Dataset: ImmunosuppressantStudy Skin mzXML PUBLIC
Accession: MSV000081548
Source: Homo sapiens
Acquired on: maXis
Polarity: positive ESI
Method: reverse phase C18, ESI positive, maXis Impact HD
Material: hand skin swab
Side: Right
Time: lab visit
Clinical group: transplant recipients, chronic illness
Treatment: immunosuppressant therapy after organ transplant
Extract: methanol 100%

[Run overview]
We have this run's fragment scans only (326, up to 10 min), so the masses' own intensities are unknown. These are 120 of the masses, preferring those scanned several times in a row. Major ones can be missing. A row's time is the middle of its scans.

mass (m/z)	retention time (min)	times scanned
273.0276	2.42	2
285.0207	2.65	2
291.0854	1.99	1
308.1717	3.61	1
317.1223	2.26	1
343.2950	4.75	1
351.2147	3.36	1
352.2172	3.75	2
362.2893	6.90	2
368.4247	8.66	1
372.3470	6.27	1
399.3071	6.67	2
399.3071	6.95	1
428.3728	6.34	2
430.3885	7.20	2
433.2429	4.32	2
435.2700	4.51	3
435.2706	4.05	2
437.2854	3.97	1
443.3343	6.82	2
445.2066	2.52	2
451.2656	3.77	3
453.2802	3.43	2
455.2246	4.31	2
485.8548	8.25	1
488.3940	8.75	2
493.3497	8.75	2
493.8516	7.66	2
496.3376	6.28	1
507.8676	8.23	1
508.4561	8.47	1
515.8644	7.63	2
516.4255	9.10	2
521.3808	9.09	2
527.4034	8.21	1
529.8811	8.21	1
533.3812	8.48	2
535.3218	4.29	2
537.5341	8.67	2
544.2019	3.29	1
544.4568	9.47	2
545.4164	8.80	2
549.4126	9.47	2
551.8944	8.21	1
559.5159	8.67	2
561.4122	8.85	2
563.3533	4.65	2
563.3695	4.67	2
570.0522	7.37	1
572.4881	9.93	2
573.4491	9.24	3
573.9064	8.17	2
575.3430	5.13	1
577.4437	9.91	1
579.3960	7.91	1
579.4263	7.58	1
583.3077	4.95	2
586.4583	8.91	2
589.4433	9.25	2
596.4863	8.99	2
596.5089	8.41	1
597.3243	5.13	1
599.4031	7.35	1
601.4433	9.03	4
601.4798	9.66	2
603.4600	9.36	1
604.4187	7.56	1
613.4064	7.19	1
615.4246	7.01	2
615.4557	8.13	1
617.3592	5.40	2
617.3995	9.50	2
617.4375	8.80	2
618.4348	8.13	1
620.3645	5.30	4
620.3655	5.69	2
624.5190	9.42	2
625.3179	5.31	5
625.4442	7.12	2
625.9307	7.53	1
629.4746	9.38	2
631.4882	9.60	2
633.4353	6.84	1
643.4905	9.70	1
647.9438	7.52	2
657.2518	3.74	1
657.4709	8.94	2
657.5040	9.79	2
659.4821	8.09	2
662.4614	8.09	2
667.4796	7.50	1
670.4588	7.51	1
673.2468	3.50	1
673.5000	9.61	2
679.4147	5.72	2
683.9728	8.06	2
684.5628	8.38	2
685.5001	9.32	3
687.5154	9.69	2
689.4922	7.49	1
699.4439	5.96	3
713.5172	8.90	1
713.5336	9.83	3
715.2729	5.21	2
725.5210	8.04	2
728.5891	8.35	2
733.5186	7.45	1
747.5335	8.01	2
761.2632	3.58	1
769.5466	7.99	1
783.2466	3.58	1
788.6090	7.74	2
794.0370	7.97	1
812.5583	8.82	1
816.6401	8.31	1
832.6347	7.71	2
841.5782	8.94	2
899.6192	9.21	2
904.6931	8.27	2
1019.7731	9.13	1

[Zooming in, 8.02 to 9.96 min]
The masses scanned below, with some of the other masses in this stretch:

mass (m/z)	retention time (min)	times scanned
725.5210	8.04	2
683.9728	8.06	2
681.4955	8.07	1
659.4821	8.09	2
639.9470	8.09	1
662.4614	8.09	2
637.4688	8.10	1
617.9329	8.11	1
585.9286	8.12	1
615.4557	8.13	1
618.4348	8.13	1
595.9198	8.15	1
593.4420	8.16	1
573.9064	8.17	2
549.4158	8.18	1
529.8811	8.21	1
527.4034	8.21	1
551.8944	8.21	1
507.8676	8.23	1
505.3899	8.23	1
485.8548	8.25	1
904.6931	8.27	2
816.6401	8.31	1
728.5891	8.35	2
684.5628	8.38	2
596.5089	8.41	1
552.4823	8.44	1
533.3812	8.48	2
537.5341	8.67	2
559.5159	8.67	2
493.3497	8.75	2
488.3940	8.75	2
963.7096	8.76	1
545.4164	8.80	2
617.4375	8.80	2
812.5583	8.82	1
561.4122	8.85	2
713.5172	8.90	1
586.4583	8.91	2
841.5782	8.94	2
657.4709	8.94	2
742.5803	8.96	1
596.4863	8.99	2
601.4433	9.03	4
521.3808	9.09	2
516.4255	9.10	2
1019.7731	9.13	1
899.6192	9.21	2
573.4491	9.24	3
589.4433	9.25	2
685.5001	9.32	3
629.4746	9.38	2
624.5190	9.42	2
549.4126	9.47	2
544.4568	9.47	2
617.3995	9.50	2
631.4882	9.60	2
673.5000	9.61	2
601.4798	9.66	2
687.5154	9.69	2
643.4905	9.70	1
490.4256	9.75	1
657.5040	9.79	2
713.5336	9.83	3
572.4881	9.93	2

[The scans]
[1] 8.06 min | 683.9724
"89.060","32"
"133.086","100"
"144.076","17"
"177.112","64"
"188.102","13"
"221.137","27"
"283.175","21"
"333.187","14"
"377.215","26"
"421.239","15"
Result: Low-mass fragments fit 144.076 C5H10N3O2+, 89.060 C4H9O2+. Often a marker: 89.060 (polyethylene glycol unit); isomers are possible. No formula scored well. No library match.

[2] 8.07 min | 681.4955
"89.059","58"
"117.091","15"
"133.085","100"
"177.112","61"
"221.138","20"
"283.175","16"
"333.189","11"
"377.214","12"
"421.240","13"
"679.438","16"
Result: Low-mass fragments fit 89.059 C4H9O2+. Often a marker: 89.059 (polyethylene glycol unit); isomers are possible. No formula scored well. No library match.

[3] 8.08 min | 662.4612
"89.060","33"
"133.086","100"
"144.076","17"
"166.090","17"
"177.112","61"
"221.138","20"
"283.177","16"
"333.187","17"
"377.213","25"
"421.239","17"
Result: Low-mass fragments fit 144.076 C5H10N3O2+, 89.060 C4H9O2+. Often a marker: 89.060 (polyethylene glycol unit); isomers are possible. No formula scored well. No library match.

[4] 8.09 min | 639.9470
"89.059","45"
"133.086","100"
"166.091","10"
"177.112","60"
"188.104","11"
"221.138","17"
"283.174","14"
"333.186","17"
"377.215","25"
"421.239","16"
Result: Low-mass fragments fit 89.059 C4H9O2+. Often a marker: 89.059 (polyethylene glycol unit); isomers are possible. No formula scored well. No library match.

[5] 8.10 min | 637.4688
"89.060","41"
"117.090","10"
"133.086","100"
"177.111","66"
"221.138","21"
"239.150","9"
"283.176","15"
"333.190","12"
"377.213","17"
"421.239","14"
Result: Low-mass fragments fit 89.060 C4H9O2+. Often a marker: 89.060 (polyethylene glycol unit); isomers are possible. No formula scored well. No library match.

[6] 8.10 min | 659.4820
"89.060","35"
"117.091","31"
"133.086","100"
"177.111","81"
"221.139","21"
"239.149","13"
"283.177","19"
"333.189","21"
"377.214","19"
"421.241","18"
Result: Low-mass fragments fit 89.060 C4H9O2+. Often a marker: 89.060 (polyethylene glycol unit); isomers are possible. No formula scored well. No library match.

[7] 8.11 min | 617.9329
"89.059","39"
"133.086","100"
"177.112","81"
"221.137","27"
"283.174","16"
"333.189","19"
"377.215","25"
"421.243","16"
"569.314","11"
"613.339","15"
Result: Low-mass fragments fit 89.059 C4H9O2+. Often a marker: 89.059 (polyethylene glycol unit); isomers are possible. No formula scored well. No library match.

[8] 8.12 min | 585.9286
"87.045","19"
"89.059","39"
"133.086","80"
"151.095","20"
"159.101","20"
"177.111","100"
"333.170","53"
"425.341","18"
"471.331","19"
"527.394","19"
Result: Low-mass fragments fit 89.059 C4H9O2+, 87.045 C4H7O2+. Often a marker: 89.059 (polyethylene glycol unit); isomers are possible. No formula scored well. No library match.

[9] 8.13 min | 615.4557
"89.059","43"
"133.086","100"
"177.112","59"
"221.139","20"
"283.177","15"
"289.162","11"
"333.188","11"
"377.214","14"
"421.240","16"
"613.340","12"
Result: Low-mass fragments fit 89.059 C4H9O2+. Often a marker: 89.059 (polyethylene glycol unit); isomers are possible. No formula scored well. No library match.

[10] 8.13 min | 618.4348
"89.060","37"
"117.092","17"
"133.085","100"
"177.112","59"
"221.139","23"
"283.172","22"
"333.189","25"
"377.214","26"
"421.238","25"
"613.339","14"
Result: Low-mass fragments fit 117.092 C6H13O2+, 89.060 C4H9O2+. Often a marker: 89.060 (polyethylene glycol unit); isomers are possible. No formula scored well. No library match.

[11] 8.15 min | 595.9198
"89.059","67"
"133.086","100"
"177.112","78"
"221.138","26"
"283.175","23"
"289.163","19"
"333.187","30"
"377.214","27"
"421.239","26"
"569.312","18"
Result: Low-mass fragments fit 89.059 C4H9O2+. Often a marker: 89.059 (polyethylene glycol unit); isomers are possible. No formula scored well. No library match.

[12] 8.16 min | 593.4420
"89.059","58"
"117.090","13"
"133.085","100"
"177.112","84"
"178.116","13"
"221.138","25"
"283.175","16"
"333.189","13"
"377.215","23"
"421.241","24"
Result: Tentative composition C35H61O7+. This scan alone may not settle the call.
Peak formulas, by exact mass:
- 333.189 = C16H29O7+
- 283.175 = C12H27O7+

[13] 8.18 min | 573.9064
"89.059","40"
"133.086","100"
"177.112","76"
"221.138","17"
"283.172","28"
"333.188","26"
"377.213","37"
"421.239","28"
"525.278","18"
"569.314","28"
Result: Low-mass fragments fit 89.059 C4H9O2+. Often a marker: 89.059 (polyethylene glycol unit); isomers are possible. No formula scored well. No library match.

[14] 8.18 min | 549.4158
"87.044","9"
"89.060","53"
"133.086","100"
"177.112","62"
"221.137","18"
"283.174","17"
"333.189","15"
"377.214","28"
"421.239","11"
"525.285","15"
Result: Tentative composition C33H57O6+. This scan alone may not settle the call.
Peak formulas, by exact mass:
- 87.044 = C4H7O2+

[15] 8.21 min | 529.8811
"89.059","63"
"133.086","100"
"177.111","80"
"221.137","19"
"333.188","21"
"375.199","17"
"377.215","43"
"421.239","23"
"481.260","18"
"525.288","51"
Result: Low-mass fragments fit 89.059 C4H9O2+. Often a marker: 89.059 (polyethylene glycol unit); isomers are possible. No formula scored well. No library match.

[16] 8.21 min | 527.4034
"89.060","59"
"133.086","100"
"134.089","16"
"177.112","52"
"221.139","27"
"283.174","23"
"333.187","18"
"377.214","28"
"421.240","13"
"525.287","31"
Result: Low-mass fragments fit 133.086 C6H13O3+, 89.060 C4H9O2+. Often a marker: 133.086 (polyethylene glycol unit), 89.060 (polyethylene glycol unit); isomers are possible. No formula scored well. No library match.

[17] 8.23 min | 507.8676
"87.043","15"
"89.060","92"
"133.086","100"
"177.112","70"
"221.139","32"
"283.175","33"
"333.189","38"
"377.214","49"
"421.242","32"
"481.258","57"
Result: Low-mass fragments fit 89.060 C4H9O2+, 87.043 C4H7O2+. Often a marker: 89.060 (polyethylene glycol unit); isomers are possible. No formula scored well. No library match.

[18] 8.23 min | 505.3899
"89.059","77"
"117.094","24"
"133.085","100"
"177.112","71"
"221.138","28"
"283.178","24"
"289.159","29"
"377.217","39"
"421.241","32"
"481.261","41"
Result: Low-mass fragments fit 89.059 C4H9O2+. Often a marker: 89.059 (polyethylene glycol unit); isomers are possible. No formula scored well. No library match.

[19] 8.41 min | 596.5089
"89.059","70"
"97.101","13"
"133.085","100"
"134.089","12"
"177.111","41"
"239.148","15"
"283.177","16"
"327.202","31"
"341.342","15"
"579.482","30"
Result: C32H70NO8+; most likely C32H66O8 as [M+NH4]+. No structure assigned.
Structure candidates for C32H66O8 [M+NH4]+, most likely first:
- 0.52 CCCCCCCCCCCCCCCCCCOCCOCCOCCOCCOCCOCCOCCO
- 0.48 something else
Peak formulas, by exact mass:
- 579.482 = C32H67O8+ (NH3 lost)
- 327.202 = C14H31O8+
- 283.177 = C12H27O7+
- 239.148 = C10H23O6+
- 97.101 = C7H13+

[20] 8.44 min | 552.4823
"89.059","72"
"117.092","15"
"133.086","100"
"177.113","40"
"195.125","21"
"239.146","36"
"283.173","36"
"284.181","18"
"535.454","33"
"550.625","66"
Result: The ion is C30H66NO7+. Class: Organooxygen compounds.
Peak formulas, by exact mass:
- 535.454 = C30H63O7+ (NH3 lost)
- 283.173 = C12H27O7+
- 195.125 = C11H17NO2+•
- 117.092 = C6H13O2+

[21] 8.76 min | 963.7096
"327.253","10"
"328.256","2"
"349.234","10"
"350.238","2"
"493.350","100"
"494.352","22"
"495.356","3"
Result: The ion is C54H100NaO12+. Class: Glycerolipids.
Peak formulas, by exact mass:
- 349.234 = C19H34NaO4+

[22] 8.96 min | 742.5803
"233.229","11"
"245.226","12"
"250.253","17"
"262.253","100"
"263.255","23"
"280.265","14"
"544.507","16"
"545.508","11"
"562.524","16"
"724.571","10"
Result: C42H80NO9+; most likely C42H79NO9 as [M+H]+. No structure assigned. Class: Sphingolipids.
Peak formulas, by exact mass:
- 724.571 = C42H78NO8+ (H2O lost)
- 545.508 = C40H65+
- 544.507 = C36H66NO2+
- 280.265 = C18H34NO+
- 262.253 = C18H32N+
- 250.253 = C17H32N+
- 245.226 = C18H29+

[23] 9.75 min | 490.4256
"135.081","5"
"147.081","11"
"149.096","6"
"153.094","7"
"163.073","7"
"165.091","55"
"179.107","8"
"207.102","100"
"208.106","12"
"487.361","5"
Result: alpha-TOCHOPHERYL ACETATE, CC(=O)Oc1c(C)c(C)c2c(c1C)CCC(C)(CCCC(C)CCCC(C)CCCC(C)C)O2 or a close isomer (C31H52O3, [M+NH4]+). Class: Prenol lipids.
Structure candidates for C31H52O3 [M+NH4]+, most likely first:
- 0.27 alpha-TOCHOPHERYL ACETATE, CC(=O)Oc1c(C)c(C)c2c(c1C)CCC(C)(CCCC(C)CCCC(C)CCCC(C)C)O2
- 0.11 CC(=O)Oc1c(C)c(C)c2c(c1C)CCC(C)(CCCCC(C)CCCC(C)CCC(C)C)O2
- 0.11 CCCCCCCCCCCCCCCCC1(C)CCc2c(C)c(OC(C)=O)c(C)c(C)c2O1
- 0.07 CCC(CCCC(C)CCCC(C)C)CCC1(C)CCc2c(C)c(OC(C)=O)c(C)c(C)c2O1
- 0.06 CCC(C)CCCC(C)CCCC(C)CCC1(C)CCc2c(C)c(OC(C)=O)c(C)c(C)c2O1
- 0.38 something else
Peak formulas, by exact mass:
- 207.102 = C12H15O3+
- 179.107 = C11H15O2+
- 165.091 = C10H13O2+
- 149.096 = C10H13O+
- 147.081 = C10H11O+
- 135.081 = C9H11O+

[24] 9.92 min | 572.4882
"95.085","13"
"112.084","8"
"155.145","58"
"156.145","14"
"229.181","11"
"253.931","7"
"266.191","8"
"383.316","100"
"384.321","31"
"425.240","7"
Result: Lipid: TG 30:0 (C33H62O6, [M+NH4]+).
Peak formulas, by exact mass:
- 383.316 = C23H43O4+
- 266.191 = C19H24N+
- 229.181 = C13H25O3+
- 95.085 = C7H11+

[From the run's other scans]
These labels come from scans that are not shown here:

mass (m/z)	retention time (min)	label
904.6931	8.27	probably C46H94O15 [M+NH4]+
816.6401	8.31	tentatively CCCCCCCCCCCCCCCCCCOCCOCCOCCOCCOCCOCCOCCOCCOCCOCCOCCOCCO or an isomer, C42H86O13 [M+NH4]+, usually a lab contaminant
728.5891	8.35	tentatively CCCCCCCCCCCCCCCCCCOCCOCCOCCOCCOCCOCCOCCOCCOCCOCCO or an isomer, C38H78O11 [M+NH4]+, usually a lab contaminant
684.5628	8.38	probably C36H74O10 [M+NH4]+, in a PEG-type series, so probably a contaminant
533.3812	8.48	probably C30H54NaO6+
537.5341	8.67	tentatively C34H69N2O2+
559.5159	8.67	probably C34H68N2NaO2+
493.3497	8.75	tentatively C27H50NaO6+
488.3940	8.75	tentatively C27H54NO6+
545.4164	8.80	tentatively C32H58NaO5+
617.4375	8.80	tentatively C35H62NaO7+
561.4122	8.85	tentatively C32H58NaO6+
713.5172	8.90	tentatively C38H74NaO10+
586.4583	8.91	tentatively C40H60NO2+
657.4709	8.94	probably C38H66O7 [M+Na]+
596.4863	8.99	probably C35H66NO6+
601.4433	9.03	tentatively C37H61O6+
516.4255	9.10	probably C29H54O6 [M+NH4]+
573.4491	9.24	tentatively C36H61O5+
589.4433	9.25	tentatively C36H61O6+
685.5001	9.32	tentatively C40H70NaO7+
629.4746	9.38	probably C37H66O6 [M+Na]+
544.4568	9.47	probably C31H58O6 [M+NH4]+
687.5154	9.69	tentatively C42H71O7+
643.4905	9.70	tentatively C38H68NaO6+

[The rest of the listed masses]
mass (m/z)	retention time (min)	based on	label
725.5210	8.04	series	likely a PEG-type polymer or detergent, in a series with steps of C2H4O
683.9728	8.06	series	likely a PEG-type polymer or detergent, in a series with steps of C2H4O
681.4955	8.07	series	likely a PEG-type polymer or detergent, in a series with steps of C2H4O
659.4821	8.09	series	likely a PEG-type polymer or detergent, in a series with steps of C2H4O
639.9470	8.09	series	likely a PEG-type polymer or detergent, in a series with steps of C2H4O
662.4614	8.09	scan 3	unassigned
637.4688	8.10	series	likely a PEG-type polymer or detergent, in a series with steps of C2H4O
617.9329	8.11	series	likely a PEG-type polymer or detergent, in a series with steps of C2H4O
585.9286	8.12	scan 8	unassigned
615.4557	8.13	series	likely a PEG-type polymer or detergent, in a series with steps of C2H4O
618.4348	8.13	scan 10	unassigned
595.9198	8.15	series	likely a PEG-type polymer or detergent, in a series with steps of C2H4O
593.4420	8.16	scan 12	tentatively C35H61O7+, in a PEG-type series, so probably a contaminant
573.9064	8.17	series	likely a PEG-type polymer or detergent, in a series with steps of C2H4O
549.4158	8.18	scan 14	tentatively C33H57O6+, in a PEG-type series, so probably a contaminant
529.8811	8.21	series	likely a PEG-type polymer or detergent, in a series with steps of C2H4O
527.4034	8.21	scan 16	unassigned
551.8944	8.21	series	likely a PEG-type polymer or detergent, in a series with steps of C2H4O
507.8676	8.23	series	likely a PEG-type polymer or detergent, in a series with steps of C2H4O
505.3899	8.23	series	likely a PEG-type polymer or detergent, in a series with steps of C2H4O
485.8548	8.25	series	likely a PEG-type polymer or detergent, in a series with steps of C2H4O
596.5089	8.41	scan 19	probably C32H66O8 [M+NH4]+, in a PEG-type series, so probably a contaminant
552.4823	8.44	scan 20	C30H66NO7+, in a PEG-type series, so probably a contaminant
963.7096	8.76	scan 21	C54H100NaO12+
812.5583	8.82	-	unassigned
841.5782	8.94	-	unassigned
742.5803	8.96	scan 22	probably C42H79NO9 [M+H]+
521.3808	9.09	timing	probably [M+Na]+ of the molecule that gives 516.4255 (C29H54O6)
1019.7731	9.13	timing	probably [2M+Na]+ of the molecule that gives 516.4255 (C29H54O6)
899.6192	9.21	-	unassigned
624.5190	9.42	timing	probably [M+NH4]+ of the molecule that gives 629.4746 (C37H66O6)
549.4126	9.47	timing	probably [M+Na]+ of the molecule that gives 544.4568 (C31H58O6)
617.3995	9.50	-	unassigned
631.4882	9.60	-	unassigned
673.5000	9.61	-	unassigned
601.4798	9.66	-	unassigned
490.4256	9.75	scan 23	alpha-TOCHOPHERYL ACETATE or an isomer, C31H52O3 [M+NH4]+
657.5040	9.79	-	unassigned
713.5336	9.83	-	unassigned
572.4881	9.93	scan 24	TG 30:0, C33H62O6 [M+NH4]+

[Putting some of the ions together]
- At 9.10 min, 3 masses probably come from one molecule, C29H54O6: 516.4255 [M+NH4]+, 521.3808 [M+Na]+ and 1019.7731 [2M+Na]+.
- At 9.38 min, 2 masses probably come from one molecule, C37H66O6: 629.4746 [M+Na]+ and 624.5190 [M+NH4]+.
- At 9.47 min, 2 masses probably come from one molecule, C31H58O6: 544.4568 [M+NH4]+ and 549.4126 [M+Na]+.